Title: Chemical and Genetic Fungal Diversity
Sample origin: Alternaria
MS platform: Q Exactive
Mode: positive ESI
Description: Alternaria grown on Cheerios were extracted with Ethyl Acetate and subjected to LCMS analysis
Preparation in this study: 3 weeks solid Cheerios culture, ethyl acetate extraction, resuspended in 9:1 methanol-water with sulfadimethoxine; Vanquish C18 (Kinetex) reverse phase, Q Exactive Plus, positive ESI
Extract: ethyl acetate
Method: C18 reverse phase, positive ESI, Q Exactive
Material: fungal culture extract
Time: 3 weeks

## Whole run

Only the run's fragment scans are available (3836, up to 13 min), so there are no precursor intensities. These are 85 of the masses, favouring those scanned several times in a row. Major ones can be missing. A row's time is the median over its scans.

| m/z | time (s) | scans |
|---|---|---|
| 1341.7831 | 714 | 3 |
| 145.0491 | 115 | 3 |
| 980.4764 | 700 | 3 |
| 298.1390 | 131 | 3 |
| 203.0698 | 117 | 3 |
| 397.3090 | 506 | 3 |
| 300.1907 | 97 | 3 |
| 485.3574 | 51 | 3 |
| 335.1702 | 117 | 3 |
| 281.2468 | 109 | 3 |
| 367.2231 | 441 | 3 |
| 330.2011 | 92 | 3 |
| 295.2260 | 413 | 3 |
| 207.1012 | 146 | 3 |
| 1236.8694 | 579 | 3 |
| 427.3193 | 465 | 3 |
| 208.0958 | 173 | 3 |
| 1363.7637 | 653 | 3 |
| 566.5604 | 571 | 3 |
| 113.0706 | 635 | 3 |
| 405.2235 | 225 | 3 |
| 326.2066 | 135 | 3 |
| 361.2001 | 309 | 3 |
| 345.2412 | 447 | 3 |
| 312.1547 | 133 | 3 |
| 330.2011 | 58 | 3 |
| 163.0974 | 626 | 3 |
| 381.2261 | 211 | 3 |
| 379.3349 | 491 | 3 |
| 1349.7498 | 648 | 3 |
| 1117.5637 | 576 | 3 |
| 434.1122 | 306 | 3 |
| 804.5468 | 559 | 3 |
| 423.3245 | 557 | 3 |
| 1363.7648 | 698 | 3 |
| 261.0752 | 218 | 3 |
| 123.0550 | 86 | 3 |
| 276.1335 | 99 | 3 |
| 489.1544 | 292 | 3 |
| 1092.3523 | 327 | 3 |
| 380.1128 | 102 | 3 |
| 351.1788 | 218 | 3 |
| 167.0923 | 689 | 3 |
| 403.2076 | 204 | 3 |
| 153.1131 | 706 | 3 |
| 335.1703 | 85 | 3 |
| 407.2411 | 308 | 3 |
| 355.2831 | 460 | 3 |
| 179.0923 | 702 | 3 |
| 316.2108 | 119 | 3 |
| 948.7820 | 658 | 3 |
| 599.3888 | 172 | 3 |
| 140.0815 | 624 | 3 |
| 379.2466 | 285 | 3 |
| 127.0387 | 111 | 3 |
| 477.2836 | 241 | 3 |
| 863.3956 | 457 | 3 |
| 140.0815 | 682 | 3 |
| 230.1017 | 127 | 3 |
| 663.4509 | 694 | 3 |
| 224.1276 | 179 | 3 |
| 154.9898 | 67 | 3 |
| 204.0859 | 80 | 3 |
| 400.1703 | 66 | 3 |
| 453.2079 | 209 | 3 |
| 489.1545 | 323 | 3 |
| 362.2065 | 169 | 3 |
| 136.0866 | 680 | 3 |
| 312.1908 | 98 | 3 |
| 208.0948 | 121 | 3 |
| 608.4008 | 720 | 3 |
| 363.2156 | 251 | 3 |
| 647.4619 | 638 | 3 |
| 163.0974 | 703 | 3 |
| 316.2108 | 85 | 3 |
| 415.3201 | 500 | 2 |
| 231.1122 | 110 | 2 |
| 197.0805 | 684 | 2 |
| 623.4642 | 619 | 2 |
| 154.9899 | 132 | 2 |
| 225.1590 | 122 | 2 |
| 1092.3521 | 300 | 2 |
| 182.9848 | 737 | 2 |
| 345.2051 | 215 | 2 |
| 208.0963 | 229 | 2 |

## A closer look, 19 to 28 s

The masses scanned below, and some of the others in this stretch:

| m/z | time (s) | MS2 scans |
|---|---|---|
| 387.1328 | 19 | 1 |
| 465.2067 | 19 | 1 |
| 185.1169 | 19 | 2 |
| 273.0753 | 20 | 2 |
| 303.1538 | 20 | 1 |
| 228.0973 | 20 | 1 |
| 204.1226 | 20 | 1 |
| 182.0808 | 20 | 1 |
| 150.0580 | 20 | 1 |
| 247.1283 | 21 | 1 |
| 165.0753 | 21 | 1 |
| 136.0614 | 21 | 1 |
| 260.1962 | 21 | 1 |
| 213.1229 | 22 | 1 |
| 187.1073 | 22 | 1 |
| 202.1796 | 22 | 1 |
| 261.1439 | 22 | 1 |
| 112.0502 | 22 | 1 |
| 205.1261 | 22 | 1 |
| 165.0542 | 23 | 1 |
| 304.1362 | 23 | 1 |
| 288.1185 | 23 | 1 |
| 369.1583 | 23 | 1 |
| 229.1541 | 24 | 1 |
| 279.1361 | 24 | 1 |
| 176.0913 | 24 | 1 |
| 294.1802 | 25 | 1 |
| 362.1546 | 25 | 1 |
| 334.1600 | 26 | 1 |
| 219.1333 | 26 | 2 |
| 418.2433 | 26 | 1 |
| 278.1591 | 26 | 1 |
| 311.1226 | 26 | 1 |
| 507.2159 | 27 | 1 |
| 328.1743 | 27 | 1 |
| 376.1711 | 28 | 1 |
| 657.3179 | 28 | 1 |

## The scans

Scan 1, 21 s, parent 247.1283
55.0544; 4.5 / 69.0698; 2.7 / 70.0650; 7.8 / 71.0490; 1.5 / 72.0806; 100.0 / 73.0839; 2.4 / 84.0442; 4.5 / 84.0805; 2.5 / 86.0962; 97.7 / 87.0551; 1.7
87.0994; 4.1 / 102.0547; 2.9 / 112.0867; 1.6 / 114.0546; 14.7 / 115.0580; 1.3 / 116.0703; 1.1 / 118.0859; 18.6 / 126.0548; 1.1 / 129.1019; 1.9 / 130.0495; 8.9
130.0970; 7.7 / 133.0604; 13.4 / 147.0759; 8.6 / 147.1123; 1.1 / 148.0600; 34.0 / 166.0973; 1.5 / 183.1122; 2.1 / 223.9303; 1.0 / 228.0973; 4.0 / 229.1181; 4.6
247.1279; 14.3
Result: [M+H]+ of C10H18N2O5; probably Val-Glu, CC(C)C(N)C(=O)NC(CCC(=O)O)C(=O)O or a near isomer.
Annotated peaks: 247.1279 C10H19N2O5+ (precursor); 229.1181 C10H17N2O4+ loss of H2O; 148.0600 C5H10NO4+ loss of C5H9NO; 147.0759 C5H11N2O3+ loss of C5H8O2; 133.0604 C4H9N2O3+ loss of C6H10O2; 130.0495 C5H8NO3+ loss of C5H11NO2; 118.0859 C5H12NO2+ loss of C5H7NO3; 114.0546 C5H8NO2+ loss of C5H11NO3; 86.0962 C5H12N+ loss of C5H7NO5; 84.0442 C4H6NO+ loss of C6H13NO4; 72.0806 C4H10N+ loss of C6H9NO5; 70.0650 C4H8N+ loss of C6H11NO5; 55.0544 C4H7+ loss of C6H12N2O5

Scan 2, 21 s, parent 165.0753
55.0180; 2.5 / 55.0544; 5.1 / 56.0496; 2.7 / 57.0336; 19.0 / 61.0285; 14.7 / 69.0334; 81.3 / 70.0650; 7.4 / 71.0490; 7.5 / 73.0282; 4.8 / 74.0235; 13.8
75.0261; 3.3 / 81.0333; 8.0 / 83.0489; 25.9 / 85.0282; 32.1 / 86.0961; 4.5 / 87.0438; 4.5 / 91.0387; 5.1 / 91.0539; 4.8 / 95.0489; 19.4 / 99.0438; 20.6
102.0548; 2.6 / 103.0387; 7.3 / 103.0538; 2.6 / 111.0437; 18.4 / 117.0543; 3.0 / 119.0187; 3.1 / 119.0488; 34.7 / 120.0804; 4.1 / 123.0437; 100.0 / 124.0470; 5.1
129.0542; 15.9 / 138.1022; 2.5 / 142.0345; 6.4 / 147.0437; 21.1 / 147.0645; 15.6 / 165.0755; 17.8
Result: Likely formula C6H12O5 ([M+H]+, ion C6H13O5+).
Candidates, with the chance of each: 2-[(1R)-1,2-dihydroxyethyl]oxolane-3,4-diol, OCC(O)C1OCC(O)C1O as [M+H]+, p=7%; Arabino-2-deoxyhexose, OCC1OC(O)CC(O)C1O as [M+H]+, p=6%; Mannitol, OCC(O)C(O)C(O)C(O)CO as [M+H-H2O]+, p=6%; 2-deoxyglucose, O=CCC(O)C(O)C(O)CO as [M+H]+, p=5%; not listed, p=76%
Annotated peaks: 165.0755 C6H13O5+ (precursor); 147.0645 C6H11O4+ loss of H2O; 129.0542 C6H9O3+ loss of 2 H2O; 111.0437 C6H7O2+ loss of 3 H2O; 103.0387 C4H7O3+ loss of C2H6O2; 99.0438 C5H7O2+; 91.0387 C3H7O3+ loss of C3H6O2; 87.0438 C4H7O2+ loss of C2H6O3; 85.0282 C4H5O2+; 83.0489 C5H7O+; 81.0333 C5H5O+; 73.0282 C3H5O2+ loss of C3H8O3; 71.0490 C4H7O+ loss of C2H6O4; 69.0334 C4H5O+; 61.0285 C2H5O2+ loss of C4H8O3; 57.0336 C3H5O+ loss of C3H8O4; 55.0544 C4H7+ loss of C2H6O5

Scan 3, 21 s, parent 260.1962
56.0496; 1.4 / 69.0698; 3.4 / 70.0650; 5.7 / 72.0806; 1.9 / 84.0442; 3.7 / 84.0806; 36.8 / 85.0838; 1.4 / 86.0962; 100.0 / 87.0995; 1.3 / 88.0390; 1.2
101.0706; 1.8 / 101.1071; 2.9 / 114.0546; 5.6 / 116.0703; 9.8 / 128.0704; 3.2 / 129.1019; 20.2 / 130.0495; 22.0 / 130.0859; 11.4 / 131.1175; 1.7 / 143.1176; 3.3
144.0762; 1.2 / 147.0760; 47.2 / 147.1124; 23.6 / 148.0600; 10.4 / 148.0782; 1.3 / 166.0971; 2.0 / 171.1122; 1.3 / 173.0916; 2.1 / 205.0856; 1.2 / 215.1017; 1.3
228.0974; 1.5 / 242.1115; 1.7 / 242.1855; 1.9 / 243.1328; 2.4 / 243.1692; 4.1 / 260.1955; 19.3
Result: Likely formula C12H25N3O3 ([M+H]+, ion C12H26N3O3+). Likely class: Carboxylic acids and derivatives.
Candidates for C12H25N3O3 [M+H]+, with the chance of each: Lysyl-Isoleucine, CCC(C)C(NC(=O)C(N)CCCCN)C(=O)O, p=9%; isoleucyl-lysine, CCC(C)C(N)C(=O)NC(CCCCN)C(=O)O, p=5%; H-Lys-Leu-OH, CC(C)CC(NC(=O)C(N)CCCCN)C(=O)O, p=5%; 6-amino-2-(2-aminohexanoylamino)hexanoic acid, CCCCC(N)C(=O)NC(CCCCN)C(=O)O, p=3%; not listed, p=78%
Annotated peaks: 260.1955 C12H26N3O3+ (precursor); 243.1692 C12H23N2O3+ loss of NH3; 147.1124 C6H15N2O2+ loss of C6H11NO; 147.0760 C5H11N2O3+ loss of C7H15N; 130.0859 C6H12NO2+ loss of C6H14N2O; 130.0495 C5H8NO3+ loss of C7H18N2; 129.1019 C6H13N2O+ loss of C6H13NO2; 116.0703 C5H10NO2+ loss of C7H16N2O; 114.0546 C5H8NO2+ loss of C7H18N2O; 86.0962 C5H12N+ loss of C7H14N2O3; 84.0806 C5H10N+ loss of C7H16N2O3; 70.0650 C4H8N+ loss of C8H18N2O3

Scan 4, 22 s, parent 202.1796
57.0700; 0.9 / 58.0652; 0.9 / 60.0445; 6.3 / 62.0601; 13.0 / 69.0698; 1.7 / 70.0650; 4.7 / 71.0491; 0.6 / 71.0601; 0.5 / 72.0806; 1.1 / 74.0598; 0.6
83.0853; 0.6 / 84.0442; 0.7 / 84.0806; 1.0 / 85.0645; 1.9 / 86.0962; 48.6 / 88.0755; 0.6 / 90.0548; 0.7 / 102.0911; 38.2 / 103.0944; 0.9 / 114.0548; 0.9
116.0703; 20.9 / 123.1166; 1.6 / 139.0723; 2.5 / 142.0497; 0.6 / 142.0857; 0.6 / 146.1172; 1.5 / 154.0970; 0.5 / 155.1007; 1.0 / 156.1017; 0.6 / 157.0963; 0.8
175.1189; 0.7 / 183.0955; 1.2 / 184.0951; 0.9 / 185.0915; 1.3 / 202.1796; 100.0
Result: Likely formula C11H23NO2 ([M+H]+, ion C11H24NO2+).
Candidates for C11H23NO2 [M+H]+, with the chance of each: 4-Hydroxy-1-(2-hydroxyethyl)-2,2,6,6-tetramethylpiperidine, CC1(C)CC(O)CC(C)(C)N1CCO, p=12%; not listed, p=88%
Annotated peaks: 202.1796 C11H24NO2+ (precursor); 116.0703 C5H10NO2+ loss of C6H14; 102.0911 C5H12NO+ loss of C6H12O; 86.0962 C5H12N+ loss of C6H12O2; 85.0645 C5H9O+ loss of C6H15NO; 70.0650 C4H8N+ loss of C7H16O2; 62.0601 C2H8NO+ loss of C9H16O; 60.0445 C2H6NO+ loss of C9H18O

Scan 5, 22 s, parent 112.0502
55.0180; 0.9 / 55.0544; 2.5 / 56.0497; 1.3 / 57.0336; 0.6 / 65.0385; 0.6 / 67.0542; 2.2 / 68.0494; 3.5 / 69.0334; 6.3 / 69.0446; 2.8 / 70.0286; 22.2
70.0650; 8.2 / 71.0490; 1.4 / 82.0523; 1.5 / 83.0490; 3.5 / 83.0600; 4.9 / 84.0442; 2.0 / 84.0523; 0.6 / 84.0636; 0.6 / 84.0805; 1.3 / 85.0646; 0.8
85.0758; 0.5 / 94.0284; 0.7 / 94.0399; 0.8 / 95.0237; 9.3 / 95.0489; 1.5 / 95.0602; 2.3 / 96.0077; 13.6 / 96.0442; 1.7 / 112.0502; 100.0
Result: Likely formula C4H5N3O ([M+H]+, ion C4H6N3O+).

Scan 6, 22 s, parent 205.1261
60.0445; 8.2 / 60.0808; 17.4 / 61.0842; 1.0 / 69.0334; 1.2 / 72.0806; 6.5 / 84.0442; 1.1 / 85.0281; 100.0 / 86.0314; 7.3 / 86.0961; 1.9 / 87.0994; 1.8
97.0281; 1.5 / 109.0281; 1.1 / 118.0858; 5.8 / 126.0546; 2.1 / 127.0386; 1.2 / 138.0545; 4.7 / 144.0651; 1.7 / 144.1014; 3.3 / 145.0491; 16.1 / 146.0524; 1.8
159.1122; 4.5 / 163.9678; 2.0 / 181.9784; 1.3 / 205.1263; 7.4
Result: The ion is C9H18NO4+. What was isolated is the M+1 isotope of that ion.

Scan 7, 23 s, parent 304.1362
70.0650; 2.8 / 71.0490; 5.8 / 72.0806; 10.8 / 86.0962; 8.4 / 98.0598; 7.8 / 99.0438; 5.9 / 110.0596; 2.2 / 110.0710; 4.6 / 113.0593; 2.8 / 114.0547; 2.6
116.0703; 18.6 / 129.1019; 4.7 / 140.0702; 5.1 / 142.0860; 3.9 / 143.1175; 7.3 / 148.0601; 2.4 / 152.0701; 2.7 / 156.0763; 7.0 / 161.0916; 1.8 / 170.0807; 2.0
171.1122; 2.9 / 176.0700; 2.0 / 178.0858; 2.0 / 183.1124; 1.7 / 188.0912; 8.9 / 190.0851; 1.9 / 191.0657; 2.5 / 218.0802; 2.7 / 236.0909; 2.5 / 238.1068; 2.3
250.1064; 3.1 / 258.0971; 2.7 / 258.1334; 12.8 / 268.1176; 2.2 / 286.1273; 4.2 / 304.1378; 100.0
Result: By mass alone: 171.1122 C8H15N2O2+, 161.0916 C6H13N2O3+, 156.0763 C6H10N3O2+, 152.0701 C8H10NO2+, 148.0601 C5H10NO4+, 143.1175 C7H15N2O+, 142.0860 C7H12NO2+, 140.0702 C7H10NO2+, 129.1019 C6H13N2O+, 116.0703 C5H10NO2+, 114.0547 C5H8NO2+, 113.0593 C6H9O2+, 110.0710 C5H8N3+, 110.0596 C6H8NO+, 99.0438 C5H7O2+, 98.0598 C5H8NO+, 86.0962 C5H12N+, 72.0806 C4H10N+, 71.0490 C4H7O+, 70.0650 C4H8N+. No confident formula. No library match.

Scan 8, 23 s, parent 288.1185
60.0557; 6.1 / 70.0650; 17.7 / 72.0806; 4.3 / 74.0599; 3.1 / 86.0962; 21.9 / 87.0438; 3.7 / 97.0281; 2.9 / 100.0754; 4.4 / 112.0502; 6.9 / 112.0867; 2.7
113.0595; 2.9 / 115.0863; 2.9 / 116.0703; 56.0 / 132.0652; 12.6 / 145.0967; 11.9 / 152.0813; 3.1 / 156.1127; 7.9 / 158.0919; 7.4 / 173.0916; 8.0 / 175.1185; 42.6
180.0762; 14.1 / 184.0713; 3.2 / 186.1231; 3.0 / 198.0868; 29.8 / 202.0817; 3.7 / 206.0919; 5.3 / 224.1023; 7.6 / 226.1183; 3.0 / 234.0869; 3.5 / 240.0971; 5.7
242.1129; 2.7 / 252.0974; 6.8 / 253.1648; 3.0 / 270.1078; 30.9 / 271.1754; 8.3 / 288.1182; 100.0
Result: Neutral losses: H2O to 270.1078, 2 H2O to 252.0974, CH2O2 + H2O to 224.1023. By mass alone: 173.0916 C7H13N2O3+, 158.0919 C6H12N3O2+, 156.1127 C7H14N3O+, 152.0813 C7H10N3O+, 145.0967 C6H13N2O2+, 132.0652 C5H10NO3+, 116.0703 C5H10NO2+, 115.0863 C5H11N2O+, 113.0595 C6H9O2+, 112.0502 C4H6N3O+, 100.0754 C5H10NO+, 97.0281 C5H5O2+, 87.0438 C4H7O2+, 86.0962 C5H12N+, 74.0599 C3H8NO+, 72.0806 C4H10N+, 70.0650 C4H8N+. No confident formula. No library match.

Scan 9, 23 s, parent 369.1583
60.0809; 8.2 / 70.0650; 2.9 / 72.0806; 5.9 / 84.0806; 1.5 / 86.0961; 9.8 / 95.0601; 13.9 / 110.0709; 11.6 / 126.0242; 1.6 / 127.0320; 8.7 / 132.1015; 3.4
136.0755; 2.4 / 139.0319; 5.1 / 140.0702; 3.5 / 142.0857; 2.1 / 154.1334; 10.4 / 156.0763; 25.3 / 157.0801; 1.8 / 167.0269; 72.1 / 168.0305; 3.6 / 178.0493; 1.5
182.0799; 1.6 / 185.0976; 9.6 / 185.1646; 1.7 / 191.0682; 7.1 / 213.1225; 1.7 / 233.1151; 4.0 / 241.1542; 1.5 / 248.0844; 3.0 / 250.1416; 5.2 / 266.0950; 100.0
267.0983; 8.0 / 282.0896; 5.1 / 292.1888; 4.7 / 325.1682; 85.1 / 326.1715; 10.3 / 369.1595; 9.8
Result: Neutral losses: CO2 to 325.1682. By mass alone: 156.0763 C6H10N3O2+, 154.1334 C8H16N3+, 110.0709 C5H8N3+, 95.0601 C5H7N2+, 86.0961 C5H12N+, 72.0806 C4H10N+, 60.0809 C3H10N+. Candidate ion formulas, none certain: C16H25N4O4S+ 0.20. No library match.

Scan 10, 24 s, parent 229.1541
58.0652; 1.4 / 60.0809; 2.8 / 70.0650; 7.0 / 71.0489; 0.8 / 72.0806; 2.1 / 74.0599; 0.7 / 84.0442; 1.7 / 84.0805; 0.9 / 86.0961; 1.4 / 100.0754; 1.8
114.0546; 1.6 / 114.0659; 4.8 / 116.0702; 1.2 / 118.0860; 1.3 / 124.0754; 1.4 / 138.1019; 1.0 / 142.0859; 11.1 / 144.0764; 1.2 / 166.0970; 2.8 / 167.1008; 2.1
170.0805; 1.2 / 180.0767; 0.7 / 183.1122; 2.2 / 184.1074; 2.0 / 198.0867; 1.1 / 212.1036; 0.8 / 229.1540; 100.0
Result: Likely formula C11H20N2O3 ([M+H]+, ion C11H21N2O3+).
Annotated peaks: 229.1540 C11H21N2O3+ (precursor); 183.1122 C9H15N2O2+ loss of C2H6O; 170.0805 C8H12NO3+ loss of C3H9N; 142.0859 C7H12NO2+ loss of C4H9NO; 124.0754 C7H10NO+ loss of C4H11NO2; 118.0860 C5H12NO2+ loss of C6H9NO; 114.0546 C5H8NO2+ loss of C6H13NO; 100.0754 C5H10NO+ loss of C6H11NO2; 86.0961 C5H12N+ loss of C6H9NO3; 84.0805 C5H10N+ loss of C6H11NO3; 84.0442 C4H6NO+ loss of C7H15NO2; 74.0599 C3H8NO+ loss of C8H13NO2; 72.0806 C4H10N+ loss of C7H11NO3; 71.0489 C4H7O+ loss of C7H14N2O2; 70.0650 C4H8N+ loss of C7H13NO3; 60.0809 C3H10N+ loss of C8H11NO3; 58.0652 C3H8N+ loss of C8H13NO3

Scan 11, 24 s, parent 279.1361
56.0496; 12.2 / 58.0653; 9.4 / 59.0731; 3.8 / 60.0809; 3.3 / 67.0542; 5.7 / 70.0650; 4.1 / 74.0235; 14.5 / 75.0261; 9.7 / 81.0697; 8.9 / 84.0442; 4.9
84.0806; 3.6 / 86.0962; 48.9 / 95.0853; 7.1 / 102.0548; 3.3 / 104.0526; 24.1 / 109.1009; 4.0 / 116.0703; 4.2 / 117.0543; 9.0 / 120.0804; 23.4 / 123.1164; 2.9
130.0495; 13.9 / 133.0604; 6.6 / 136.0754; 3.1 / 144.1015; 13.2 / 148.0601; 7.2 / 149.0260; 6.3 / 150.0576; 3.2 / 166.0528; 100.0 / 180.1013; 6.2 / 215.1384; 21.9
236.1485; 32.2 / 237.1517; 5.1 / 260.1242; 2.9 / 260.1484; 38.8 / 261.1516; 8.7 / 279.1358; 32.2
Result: Likely formula C11H22N2O4S ([M+H]+, ion C11H23N2O4S+).
Annotated peaks: 279.1358 C11H23N2O4S+ (precursor); 215.1384 C10H19N2O3+ loss of CH4OS; 180.1013 C10H14NO2+; 166.0528 C5H12NO3S+ loss of C6H11NO; 149.0260 C5H9O3S+ loss of C6H14N2O; 148.0601 C5H10NO4+ loss of C6H13NS; 144.1015 C7H14NO2+ loss of C4H9NO2S; 133.0604 C4H9N2O3+ loss of C7H14OS; 130.0495 C5H8NO3+ loss of C6H15NOS; 120.0804 C8H10N+; 117.0543 C5H9O3+ loss of C6H14N2OS; 116.0703 C5H10NO2+ loss of C6H13NO2S; 109.1009 C8H13+ loss of C3H10N2O4S; 104.0526 C4H10NS+ loss of C7H13NO4; 95.0853 C7H11+ loss of C4H12N2O4S; 86.0962 C5H12N+ loss of C6H11NO4S; 84.0442 C4H6NO+ loss of C7H17NO3S; 81.0697 C6H9+ loss of C5H14N2O4S; 75.0261 C3H7S+; 74.0235 C2H4NO2+; 70.0650 C4H8N+; 67.0542 C5H7+; 58.0653 C3H8N+; 56.0496 C3H6N+

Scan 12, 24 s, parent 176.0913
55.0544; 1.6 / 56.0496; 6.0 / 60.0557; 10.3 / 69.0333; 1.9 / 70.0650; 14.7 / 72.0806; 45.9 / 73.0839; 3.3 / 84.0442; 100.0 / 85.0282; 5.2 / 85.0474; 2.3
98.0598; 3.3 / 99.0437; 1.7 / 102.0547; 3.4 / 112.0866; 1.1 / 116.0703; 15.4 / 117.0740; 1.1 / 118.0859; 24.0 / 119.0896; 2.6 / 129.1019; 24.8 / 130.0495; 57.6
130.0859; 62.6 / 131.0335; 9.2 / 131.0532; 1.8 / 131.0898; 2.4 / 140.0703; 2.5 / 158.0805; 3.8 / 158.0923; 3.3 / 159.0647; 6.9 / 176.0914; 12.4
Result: Likely Poly(gamma-ethyl L-glutamate), CCOC(=O)CCC(N)C(=O)O (C7H13NO4, [M+H]+). Likely class: Carboxylic acids and derivatives.
Candidates for C7H13NO4 [M+H]+, with the chance of each: Poly(gamma-ethyl L-glutamate), CCOC(=O)CCC(N)C(=O)O, p=73%; not listed, p=27%
Annotated peaks: 176.0914 C7H14NO4+ (precursor); 159.0647 C7H11O4+ loss of NH3; 131.0335 C5H7O4+ loss of C2H7N; 130.0859 C6H12NO2+ loss of CH2O2; 130.0495 C5H8NO3+ loss of C2H6O; 118.0859 C5H12NO2+ loss of C2H2O2; 116.0703 C5H10NO2+ loss of C2H4O2; 85.0282 C4H5O2+ loss of C3H9NO2; 84.0442 C4H6NO+ loss of C3H8O3; 72.0806 C4H10N+ loss of C3H4O4; 70.0650 C4H8N+ loss of C3H6O4; 56.0496 C3H6N+ loss of C4H8O4

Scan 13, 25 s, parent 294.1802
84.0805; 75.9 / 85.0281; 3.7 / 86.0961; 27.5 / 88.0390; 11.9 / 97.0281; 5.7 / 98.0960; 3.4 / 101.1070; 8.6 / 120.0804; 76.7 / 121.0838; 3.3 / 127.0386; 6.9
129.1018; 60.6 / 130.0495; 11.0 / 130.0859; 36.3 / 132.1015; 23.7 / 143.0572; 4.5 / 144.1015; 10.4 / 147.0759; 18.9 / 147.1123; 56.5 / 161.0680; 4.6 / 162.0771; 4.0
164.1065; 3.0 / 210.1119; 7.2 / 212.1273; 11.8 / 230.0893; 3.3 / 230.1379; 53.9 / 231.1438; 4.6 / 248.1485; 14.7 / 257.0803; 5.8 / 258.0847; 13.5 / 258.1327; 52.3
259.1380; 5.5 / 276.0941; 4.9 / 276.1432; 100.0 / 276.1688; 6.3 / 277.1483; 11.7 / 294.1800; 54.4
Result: Likely formula C15H23N3O3 ([M+H]+, ion C15H24N3O3+). Likely class: Carboxylic acids and derivatives.
Candidates for C15H23N3O3 [M+H]+, with the chance of each: Lysylphenylalanine, NCCCCC(N)C(=O)NC(Cc1ccccc1)C(=O)O, p=47%; phenylalanyllysine, NCCCCC(NC(=O)C(N)Cc1ccccc1)C(=O)O, p=11%; not listed, p=42%
Annotated peaks: 294.1800 C15H24N3O3+ (precursor); 212.1273 C11H18NO3+ loss of C4H6N2; 210.1119 C11H16NO3+ loss of C4H8N2; 147.1123 C6H15N2O2+ loss of C9H9NO; 147.0759 C5H11N2O3+ loss of C10H13N; 144.1015 C7H14NO2+ loss of C8H10N2O; 132.1015 C6H14NO2+ loss of C9H10N2O; 130.0859 C6H12NO2+ loss of C9H12N2O; 130.0495 C5H8NO3+ loss of C10H16N2; 129.1018 C6H13N2O+ loss of C9H11NO2; 127.0386 C6H7O3+ loss of C9H17N3; 120.0804 C8H10N+ loss of C7H14N2O3; 101.1070 C5H13N2+ loss of C10H11NO3; 97.0281 C5H5O2+ loss of C10H19N3O; 88.0390 C3H6NO2+; 86.0961 C5H12N+; 84.0805 C5H10N+

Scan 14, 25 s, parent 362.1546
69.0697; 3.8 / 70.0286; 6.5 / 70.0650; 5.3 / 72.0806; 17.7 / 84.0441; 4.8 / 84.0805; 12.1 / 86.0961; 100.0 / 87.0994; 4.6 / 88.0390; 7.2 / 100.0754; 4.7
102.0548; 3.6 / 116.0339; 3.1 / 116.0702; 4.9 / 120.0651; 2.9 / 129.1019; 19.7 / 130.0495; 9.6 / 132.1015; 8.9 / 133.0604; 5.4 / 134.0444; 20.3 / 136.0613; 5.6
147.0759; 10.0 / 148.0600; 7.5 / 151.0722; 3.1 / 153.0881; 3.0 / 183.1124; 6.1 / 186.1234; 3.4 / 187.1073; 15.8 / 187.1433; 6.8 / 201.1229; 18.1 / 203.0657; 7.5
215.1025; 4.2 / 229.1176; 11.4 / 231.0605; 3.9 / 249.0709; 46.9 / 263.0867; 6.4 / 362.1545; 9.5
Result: Tentatively Leu-Asp-Asp, CC(C)CC(N)C(=O)NC(CC(=O)O)C(=O)NC(CC(=O)O)C(=O)O or a related isomer (C14H23N3O8, [M+H]+).
Annotated peaks: 362.1545 C14H24N3O8+ (precursor); 263.0867 C9H15N2O7+ loss of C5H9NO; 249.0709 C8H13N2O7+ loss of C6H11NO; 229.1176 C10H17N2O4+ loss of C4H7NO4; 215.1025 C9H15N2O4+ loss of C5H9NO4; 203.0657 C7H11N2O5+ loss of C7H13NO3; 201.1229 C9H17N2O3+ loss of C5H7NO5; 187.1433 C9H19N2O2+ loss of C5H5NO6; 187.1073 C8H15N2O3+ loss of C6H9NO5; 183.1124 C9H15N2O2+ loss of C5H9NO6; 148.0600 C5H10NO4+; 147.0759 C5H11N2O3+; 134.0444 C4H8NO4+; 133.0604 C4H9N2O3+; 132.1015 C6H14NO2+; 130.0495 C5H8NO3+; 129.1019 C6H13N2O+; 116.0702 C5H10NO2+; 100.0754 C5H10NO+; 88.0390 C3H6NO2+; 86.0961 C5H12N+; 84.0805 C5H10N+; 84.0441 C4H6NO+; 72.0806 C4H10N+; 70.0650 C4H8N+; 70.0286 C3H4NO+

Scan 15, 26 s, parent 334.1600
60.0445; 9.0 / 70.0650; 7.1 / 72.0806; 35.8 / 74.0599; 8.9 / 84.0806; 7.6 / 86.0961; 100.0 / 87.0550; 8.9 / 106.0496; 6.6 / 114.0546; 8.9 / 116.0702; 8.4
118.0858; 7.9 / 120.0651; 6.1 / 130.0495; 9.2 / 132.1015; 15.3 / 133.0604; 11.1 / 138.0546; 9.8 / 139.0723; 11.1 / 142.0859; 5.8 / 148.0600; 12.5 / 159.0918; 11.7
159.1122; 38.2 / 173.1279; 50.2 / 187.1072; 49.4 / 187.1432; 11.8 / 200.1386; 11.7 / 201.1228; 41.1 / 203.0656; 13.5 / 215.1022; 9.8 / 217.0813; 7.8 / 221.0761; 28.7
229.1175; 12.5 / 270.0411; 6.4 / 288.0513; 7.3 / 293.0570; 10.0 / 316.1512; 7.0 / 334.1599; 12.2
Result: Likely formula C13H23N3O7 ([M+H]+, ion C13H24N3O7+). Likely class: Polypeptides.
Candidates for C13H23N3O7 [M+H]+, with the chance of each: Ile-Ser-Asp, CCC(C)C(N)C(=O)NC(CO)C(=O)NC(CC(=O)O)C(=O)O, p=4%; Ile-Asp-Ser, CCC(C)C(N)C(=O)NC(CC(=O)O)C(=O)NC(CO)C(=O)O, p=3%; Leu-Ser-Asp, CC(C)CC(N)C(=O)NC(CO)C(=O)NC(CC(=O)O)C(=O)O, p=3%; not listed, p=90%
Annotated peaks: 334.1599 C13H24N3O7+ (precursor); 229.1175 C10H17N2O4+ loss of C3H7NO3; 221.0761 C7H13N2O6+ loss of C6H11NO; 217.0813 C8H13N2O5+ loss of C5H11NO2; 215.1022 C9H15N2O4+ loss of C4H9NO3; 203.0656 C7H11N2O5+ loss of C6H13NO2; 201.1228 C9H17N2O3+ loss of C4H7NO4; 200.1386 C9H18N3O2+ loss of C4H6O5; 187.1432 C9H19N2O2+ loss of C4H5NO5; 187.1072 C8H15N2O3+ loss of C5H9NO4; 173.1279 C8H17N2O2+ loss of C5H7NO5; 159.1122 C7H15N2O2+ loss of C6H9NO5; 159.0918 C10H11N2+; 148.0600 C5H10NO4+ loss of C8H14N2O3; 142.0859 C7H12NO2+ loss of C6H12N2O5; 138.0546 C7H8NO2+ loss of C6H16N2O5; 133.0604 C4H9N2O3+; 132.1015 C6H14NO2+; 130.0495 C5H8NO3+; 120.0651 C4H10NO3+; 118.0858 C5H12NO2+; 116.0702 C5H10NO2+; 114.0546 C5H8NO2+; 106.0496 C3H8NO3+; 87.0550 C3H7N2O+; 86.0961 C5H12N+; 84.0806 C5H10N+; 74.0599 C3H8NO+; 72.0806 C4H10N+; 70.0650 C4H8N+; 60.0445 C2H6NO+

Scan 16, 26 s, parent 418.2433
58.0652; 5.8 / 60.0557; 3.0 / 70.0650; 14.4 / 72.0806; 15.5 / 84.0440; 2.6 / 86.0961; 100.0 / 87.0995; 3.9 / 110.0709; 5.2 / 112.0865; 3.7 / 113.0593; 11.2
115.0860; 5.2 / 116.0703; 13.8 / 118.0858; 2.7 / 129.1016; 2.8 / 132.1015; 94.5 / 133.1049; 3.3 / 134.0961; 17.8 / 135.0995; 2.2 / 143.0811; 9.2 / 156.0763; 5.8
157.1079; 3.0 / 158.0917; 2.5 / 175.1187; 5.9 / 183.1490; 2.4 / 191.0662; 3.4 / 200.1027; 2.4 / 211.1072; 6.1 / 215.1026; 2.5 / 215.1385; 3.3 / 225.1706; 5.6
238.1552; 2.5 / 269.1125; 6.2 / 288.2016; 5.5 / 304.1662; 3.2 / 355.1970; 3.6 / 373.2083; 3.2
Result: Tentative composition C20H36NO8+.
Annotated peaks: 134.0961 C9H12N+; 132.1015 C6H14NO2+; 116.0703 C5H10NO2+; 113.0593 C6H9O2+; 86.0961 C5H12N+; 72.0806 C4H10N+; 70.0650 C4H8N+; 58.0652 C3H8N+

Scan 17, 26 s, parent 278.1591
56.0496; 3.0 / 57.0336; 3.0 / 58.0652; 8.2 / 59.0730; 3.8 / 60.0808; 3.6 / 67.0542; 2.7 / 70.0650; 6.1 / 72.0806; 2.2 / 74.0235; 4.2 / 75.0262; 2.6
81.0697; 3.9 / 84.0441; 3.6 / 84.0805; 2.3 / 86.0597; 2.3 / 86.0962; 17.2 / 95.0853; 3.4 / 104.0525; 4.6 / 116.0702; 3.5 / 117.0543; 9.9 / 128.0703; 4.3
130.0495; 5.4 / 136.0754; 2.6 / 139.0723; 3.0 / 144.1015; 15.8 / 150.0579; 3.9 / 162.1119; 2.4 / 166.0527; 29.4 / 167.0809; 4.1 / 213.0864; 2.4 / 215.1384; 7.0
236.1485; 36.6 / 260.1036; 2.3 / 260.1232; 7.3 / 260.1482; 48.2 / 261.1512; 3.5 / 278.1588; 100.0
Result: Tentative composition C12H24NO6+.
Annotated peaks: 278.1588 C12H24NO6+ (precursor); 260.1482 C12H22NO5+ loss of H2O; 236.1485 C10H22NO5+ loss of C2H2O; 162.1119 C7H16NO3+ loss of C5H8O3; 144.1015 C7H14NO2+ loss of C5H10O4; 136.0754 C8H10NO+; 130.0495 C5H8NO3+ loss of C7H16O3; 128.0703 C6H10NO2+ loss of C6H14O4; 117.0543 C5H9O3+ loss of C7H15NO3; 116.0702 C5H10NO2+ loss of C7H14O4; 95.0853 C7H11+ loss of C5H13NO6; 86.0962 C5H12N+ loss of C7H12O6; 86.0597 C4H8NO+ loss of C8H16O5; 84.0805 C5H10N+ loss of C7H14O6; 84.0441 C4H6NO+ loss of C8H18O5; 81.0697 C6H9+ loss of C6H15NO6; 74.0235 C2H4NO2+; 72.0806 C4H10N+; 70.0650 C4H8N+; 67.0542 C5H7+; 60.0808 C3H10N+; 58.0652 C3H8N+; 57.0336 C3H5O+; 56.0496 C3H6N+

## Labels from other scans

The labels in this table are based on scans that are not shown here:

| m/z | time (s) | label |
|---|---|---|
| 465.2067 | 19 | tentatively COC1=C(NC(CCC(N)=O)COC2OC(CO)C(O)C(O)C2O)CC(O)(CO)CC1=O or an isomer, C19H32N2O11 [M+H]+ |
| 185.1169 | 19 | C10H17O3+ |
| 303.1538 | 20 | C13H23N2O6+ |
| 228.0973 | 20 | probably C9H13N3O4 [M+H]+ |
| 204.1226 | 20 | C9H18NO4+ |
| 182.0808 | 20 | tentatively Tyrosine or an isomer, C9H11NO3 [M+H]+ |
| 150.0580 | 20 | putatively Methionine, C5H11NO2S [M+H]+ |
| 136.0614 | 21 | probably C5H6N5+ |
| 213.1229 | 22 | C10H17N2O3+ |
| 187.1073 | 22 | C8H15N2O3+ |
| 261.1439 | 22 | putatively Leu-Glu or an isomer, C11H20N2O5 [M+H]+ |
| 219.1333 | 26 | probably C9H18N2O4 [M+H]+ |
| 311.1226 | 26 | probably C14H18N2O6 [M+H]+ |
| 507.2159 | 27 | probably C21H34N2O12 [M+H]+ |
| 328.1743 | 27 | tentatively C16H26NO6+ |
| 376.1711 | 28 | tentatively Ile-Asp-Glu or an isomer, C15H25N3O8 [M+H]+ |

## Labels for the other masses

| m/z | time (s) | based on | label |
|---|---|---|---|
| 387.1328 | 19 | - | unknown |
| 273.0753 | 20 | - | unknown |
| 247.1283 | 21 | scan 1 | likely Val-Glu or an isomer, C10H18N2O5 [M+H]+ |
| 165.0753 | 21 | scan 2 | probably C6H12O5 [M+H]+ |
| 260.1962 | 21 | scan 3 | probably C12H25N3O3 [M+H]+ |
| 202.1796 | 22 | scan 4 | probably C11H23NO2 [M+H]+ |
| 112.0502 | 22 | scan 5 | probably C4H5N3O [M+H]+ |
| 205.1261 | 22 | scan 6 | perhaps an isotope peak of C9H18NO4+ |
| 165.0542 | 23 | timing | probably [M+H-NH3]+ of the molecule that gives 182.0808 (tentatively Tyrosine or an isomer) |
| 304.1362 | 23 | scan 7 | unknown |
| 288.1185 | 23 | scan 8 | unknown |
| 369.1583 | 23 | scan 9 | unknown |
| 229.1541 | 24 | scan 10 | probably C11H20N2O3 [M+H]+ |
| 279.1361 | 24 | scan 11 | probably C11H22N2O4S [M+H]+ |
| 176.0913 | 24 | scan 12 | likely Poly(gamma-ethyl L-glutamate), C7H13NO4 [M+H]+ |
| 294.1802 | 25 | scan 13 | probably C15H23N3O3 [M+H]+ |
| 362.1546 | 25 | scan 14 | tentatively Leu-Asp-Asp or an isomer, C14H23N3O8 [M+H]+ |
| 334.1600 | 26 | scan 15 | probably C13H23N3O7 [M+H]+ |
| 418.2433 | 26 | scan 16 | tentatively C20H36NO8+ |
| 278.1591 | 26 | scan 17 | tentatively C12H24NO6+ |
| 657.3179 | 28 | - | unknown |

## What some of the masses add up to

- At 20 s, 2 masses probably come from one molecule, tentatively Tyrosine or an isomer (C9H11NO3): 182.0808 [M+H]+ and 165.0542 [M+H-NH3]+.